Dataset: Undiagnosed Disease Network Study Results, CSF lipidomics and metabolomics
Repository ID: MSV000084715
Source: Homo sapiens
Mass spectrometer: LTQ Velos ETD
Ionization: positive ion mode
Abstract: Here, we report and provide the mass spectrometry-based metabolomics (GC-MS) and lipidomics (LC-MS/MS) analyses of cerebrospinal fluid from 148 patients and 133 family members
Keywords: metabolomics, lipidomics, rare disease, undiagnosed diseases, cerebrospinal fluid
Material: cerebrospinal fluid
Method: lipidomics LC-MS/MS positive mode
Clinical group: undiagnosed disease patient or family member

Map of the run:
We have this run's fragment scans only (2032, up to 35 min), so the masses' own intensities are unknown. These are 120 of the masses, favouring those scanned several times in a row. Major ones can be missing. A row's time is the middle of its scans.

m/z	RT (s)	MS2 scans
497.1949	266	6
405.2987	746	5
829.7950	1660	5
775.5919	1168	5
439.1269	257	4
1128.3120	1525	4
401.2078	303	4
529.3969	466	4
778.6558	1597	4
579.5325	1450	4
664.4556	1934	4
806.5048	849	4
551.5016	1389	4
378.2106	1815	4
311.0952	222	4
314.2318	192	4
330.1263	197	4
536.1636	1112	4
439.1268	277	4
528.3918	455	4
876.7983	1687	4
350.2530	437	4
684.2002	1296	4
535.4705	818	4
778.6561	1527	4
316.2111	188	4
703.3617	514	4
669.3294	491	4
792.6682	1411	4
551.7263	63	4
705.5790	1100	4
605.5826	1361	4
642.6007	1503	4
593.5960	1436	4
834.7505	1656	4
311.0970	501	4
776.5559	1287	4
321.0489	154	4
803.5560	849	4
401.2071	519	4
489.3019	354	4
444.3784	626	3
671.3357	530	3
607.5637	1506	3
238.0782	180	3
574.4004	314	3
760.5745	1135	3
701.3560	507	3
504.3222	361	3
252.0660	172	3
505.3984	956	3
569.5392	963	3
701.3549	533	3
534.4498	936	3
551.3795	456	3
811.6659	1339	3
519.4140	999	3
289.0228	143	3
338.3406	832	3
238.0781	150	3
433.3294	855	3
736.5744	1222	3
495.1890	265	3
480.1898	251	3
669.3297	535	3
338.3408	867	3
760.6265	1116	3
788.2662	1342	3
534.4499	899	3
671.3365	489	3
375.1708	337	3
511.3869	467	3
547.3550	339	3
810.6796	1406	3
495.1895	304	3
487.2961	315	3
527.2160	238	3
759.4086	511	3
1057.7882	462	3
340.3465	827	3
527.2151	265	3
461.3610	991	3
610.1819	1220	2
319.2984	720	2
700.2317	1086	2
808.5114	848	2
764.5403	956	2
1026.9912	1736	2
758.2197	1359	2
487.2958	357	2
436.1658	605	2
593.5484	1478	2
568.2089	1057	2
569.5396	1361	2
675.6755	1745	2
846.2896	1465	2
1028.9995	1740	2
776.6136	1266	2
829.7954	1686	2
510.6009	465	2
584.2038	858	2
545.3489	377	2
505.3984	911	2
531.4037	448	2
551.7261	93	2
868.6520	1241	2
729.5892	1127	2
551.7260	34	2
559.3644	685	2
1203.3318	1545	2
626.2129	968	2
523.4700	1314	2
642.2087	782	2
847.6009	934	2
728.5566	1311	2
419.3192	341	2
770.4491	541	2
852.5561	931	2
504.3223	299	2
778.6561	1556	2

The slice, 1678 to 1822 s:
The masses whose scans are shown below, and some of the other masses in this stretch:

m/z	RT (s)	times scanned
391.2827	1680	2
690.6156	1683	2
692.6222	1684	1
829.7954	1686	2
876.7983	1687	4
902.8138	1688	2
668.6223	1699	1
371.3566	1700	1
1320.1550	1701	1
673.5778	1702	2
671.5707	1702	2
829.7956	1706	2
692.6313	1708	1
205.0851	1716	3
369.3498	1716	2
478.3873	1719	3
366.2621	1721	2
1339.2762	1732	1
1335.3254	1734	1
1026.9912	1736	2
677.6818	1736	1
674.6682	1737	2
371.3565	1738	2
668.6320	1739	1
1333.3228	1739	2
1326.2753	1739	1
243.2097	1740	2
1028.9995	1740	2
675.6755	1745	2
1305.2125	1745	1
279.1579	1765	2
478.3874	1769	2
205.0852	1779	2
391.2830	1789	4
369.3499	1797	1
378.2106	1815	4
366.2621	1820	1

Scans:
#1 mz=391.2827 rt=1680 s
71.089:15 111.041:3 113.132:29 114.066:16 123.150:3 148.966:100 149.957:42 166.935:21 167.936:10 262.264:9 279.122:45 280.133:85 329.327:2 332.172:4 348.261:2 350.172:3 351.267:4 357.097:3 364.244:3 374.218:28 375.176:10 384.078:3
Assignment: Best ion formula, uncertain: C24H39O4+. Much of the strong signal is not assigned to this ion.

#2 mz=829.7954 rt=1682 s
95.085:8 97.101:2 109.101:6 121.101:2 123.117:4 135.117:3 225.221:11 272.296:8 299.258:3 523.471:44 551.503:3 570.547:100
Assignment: Small ions: 109.101 C8H13+, 95.085 C7H11+.

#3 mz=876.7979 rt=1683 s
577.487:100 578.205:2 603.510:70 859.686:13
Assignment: Best ion formula, uncertain: C55H106NO6+. A better scan would help confirm this.

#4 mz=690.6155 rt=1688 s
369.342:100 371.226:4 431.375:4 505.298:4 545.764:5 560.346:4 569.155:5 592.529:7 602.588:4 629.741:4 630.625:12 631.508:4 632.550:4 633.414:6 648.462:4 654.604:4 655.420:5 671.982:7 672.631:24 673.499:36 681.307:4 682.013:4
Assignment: Best ion formula, uncertain: C47H80NO2+. A better scan would help confirm this.

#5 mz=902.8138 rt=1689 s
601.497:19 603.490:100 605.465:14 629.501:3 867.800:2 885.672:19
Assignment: Composition C57H108NO6+; not identified further.

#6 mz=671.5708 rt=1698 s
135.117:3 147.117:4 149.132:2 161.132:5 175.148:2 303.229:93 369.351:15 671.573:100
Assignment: Tentatively the lipid CE 18:2 (C45H76O2, [M+Na]+). Estimated probability 0.58.
Assigned peaks:
- 671.573: precursor
- 369.351: C27H45+
- 303.229: C18H32NaO2+
- 161.132: C12H17+
- 147.117: C11H15+

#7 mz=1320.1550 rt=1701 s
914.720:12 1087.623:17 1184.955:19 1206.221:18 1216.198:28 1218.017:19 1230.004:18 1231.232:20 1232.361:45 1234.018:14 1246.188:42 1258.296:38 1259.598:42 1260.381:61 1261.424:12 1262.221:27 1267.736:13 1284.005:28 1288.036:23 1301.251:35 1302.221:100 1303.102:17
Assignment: Composition C90H152NaO4+; not identified further. Another ion of the same compound would help confirm this.

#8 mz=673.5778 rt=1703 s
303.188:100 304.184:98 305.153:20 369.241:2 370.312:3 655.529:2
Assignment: Composition C45H76NaO2+; not identified further. The selected precursor is its M+2 isotope peak.

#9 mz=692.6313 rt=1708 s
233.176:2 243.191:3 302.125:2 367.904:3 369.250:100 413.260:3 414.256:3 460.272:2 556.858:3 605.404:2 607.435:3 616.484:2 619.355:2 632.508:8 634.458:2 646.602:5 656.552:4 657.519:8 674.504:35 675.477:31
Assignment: Best ion formula, uncertain: C47H82NO2+. A better scan would help confirm this. Much of the strong signal is not assigned to this ion.

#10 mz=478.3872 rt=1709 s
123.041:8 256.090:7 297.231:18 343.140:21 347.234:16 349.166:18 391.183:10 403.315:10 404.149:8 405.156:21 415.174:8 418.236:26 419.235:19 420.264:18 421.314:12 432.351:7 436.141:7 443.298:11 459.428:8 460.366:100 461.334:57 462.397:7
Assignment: Best ion formula, uncertain: C29H52NO4+. A better scan would help confirm this. Much of the strong signal is not assigned to this ion.

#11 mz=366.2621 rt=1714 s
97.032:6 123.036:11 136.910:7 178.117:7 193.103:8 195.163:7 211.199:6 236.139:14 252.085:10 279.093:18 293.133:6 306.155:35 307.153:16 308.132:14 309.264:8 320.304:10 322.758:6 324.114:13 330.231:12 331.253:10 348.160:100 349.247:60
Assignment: Best ion formula, uncertain: C21H36NO4+. A better scan would help confirm this. Much of the strong signal is not assigned to this ion.

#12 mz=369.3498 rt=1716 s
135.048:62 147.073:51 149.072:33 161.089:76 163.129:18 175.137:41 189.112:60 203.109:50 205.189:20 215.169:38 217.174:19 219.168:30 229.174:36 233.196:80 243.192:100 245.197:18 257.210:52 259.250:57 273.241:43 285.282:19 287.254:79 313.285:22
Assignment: Composition C27H45+; not identified further. A better scan would help confirm this. Much of the strong signal is not assigned to this ion.

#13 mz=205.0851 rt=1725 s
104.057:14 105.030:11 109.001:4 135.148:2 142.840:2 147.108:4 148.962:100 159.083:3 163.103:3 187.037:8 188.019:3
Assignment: Composition C12H13O3+; not identified further. A better scan would help confirm this. Much of the strong signal is not assigned to this ion.

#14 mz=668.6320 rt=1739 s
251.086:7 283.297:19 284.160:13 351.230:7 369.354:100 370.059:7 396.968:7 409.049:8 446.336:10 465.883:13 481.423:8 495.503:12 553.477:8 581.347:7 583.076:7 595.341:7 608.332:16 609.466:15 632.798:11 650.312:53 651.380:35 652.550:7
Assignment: Best ion formula, uncertain: C45H82NO2+.

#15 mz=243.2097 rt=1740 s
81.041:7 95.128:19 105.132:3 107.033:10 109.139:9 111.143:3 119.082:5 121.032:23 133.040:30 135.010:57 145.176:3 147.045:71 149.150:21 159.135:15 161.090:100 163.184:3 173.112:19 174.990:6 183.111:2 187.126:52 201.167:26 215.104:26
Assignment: Composition C18H27+; not identified further. A better scan would help confirm this. Much of the strong signal is not assigned to this ion.

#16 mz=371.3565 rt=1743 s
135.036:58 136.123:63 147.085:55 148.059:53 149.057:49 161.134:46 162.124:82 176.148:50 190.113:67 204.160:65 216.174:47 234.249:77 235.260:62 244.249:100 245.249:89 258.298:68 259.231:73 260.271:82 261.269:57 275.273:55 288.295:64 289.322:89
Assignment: Small ions: 162.124 C6H16N3O2+.

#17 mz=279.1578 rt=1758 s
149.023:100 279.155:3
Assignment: C16H23O4+; most likely C16H22O4 as [M+H]+. No structure assigned. Estimated probability 0.81. Class: Benzene and substituted derivatives.
Assigned peaks:
- 149.023: C8H5O3+

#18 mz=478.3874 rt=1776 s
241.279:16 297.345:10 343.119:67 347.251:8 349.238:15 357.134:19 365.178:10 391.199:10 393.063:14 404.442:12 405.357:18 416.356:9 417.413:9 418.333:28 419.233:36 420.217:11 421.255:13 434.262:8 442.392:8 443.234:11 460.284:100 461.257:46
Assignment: Best ion formula, uncertain: C29H52NO4+. Much of the strong signal is not assigned to this ion.

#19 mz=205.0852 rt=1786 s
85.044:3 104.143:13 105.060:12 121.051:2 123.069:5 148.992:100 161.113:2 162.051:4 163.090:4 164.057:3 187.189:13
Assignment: Best ion formula, uncertain: C12H13O3+. A better scan would help confirm this. Much of the strong signal is not assigned to this ion.

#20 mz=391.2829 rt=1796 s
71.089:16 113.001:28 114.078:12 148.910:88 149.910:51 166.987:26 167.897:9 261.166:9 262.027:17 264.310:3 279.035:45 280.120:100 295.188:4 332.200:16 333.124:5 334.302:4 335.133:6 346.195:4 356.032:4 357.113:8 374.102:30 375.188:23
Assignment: Best ion formula, uncertain: C24H39O4+. Much of the strong signal is not assigned to this ion.

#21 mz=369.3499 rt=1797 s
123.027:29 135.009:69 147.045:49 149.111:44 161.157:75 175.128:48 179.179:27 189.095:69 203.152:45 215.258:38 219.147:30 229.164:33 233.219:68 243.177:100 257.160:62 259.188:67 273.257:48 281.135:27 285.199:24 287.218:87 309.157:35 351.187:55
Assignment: Composition C27H45+; not identified further. A better scan would help confirm this. Much of the strong signal is not assigned to this ion.

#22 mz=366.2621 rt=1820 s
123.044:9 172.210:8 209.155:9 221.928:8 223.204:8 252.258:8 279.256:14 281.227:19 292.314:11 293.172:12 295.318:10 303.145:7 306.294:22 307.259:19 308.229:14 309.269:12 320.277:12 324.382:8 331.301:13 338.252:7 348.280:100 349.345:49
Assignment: Best ion formula, uncertain: C21H36NO4+. A better scan would help confirm this. Much of the strong signal is not assigned to this ion.

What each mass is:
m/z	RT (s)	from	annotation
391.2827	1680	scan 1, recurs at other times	tentatively C24H39O4+ (the spectrum may be mixed) (perhaps background, or a peak's tail)
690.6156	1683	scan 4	tentatively C47H80NO2+
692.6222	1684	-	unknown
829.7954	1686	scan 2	unknown
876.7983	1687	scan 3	tentatively C55H106NO6+
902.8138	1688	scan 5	probably C57H108NO6+
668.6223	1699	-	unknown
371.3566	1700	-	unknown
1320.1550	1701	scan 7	probably C90H152NaO4+
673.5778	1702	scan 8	perhaps an isotope peak of C45H76NaO2+
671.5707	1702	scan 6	tentatively CE 18:2, C45H76O2 [M+Na]+
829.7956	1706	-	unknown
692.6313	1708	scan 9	tentatively C47H82NO2+ (the spectrum may be mixed)
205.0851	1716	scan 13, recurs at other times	probably C12H13O3+ (the spectrum may be mixed) (perhaps background, or a peak's tail)
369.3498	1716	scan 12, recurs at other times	probably C27H45+ (the spectrum may be mixed) (perhaps background, or a peak's tail)
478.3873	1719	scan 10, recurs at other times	tentatively C29H52NO4+ (the spectrum may be mixed) (perhaps background, or a peak's tail)
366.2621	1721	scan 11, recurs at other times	tentatively C21H36NO4+ (the spectrum may be mixed) (perhaps background, or a peak's tail)
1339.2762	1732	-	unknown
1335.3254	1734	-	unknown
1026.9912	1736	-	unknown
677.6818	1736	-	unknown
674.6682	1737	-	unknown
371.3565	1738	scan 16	unknown
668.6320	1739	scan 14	tentatively C45H82NO2+
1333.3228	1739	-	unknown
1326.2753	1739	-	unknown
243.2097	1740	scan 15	probably C18H27+ (the spectrum may be mixed)
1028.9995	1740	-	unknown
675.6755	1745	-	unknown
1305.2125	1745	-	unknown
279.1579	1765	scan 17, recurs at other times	probably C16H22O4 [M+H]+ (perhaps background, or a peak's tail)
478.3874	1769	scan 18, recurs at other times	tentatively C29H52NO4+ (the spectrum may be mixed) (perhaps background, or a peak's tail)
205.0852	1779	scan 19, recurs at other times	tentatively C12H13O3+ (the spectrum may be mixed) (perhaps background, or a peak's tail)
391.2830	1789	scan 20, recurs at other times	tentatively C24H39O4+ (the spectrum may be mixed) (perhaps background, or a peak's tail)
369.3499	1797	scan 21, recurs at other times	probably C27H45+ (the spectrum may be mixed) (perhaps background, or a peak's tail)
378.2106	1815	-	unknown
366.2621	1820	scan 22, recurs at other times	tentatively C21H36NO4+ (the spectrum may be mixed) (perhaps background, or a peak's tail)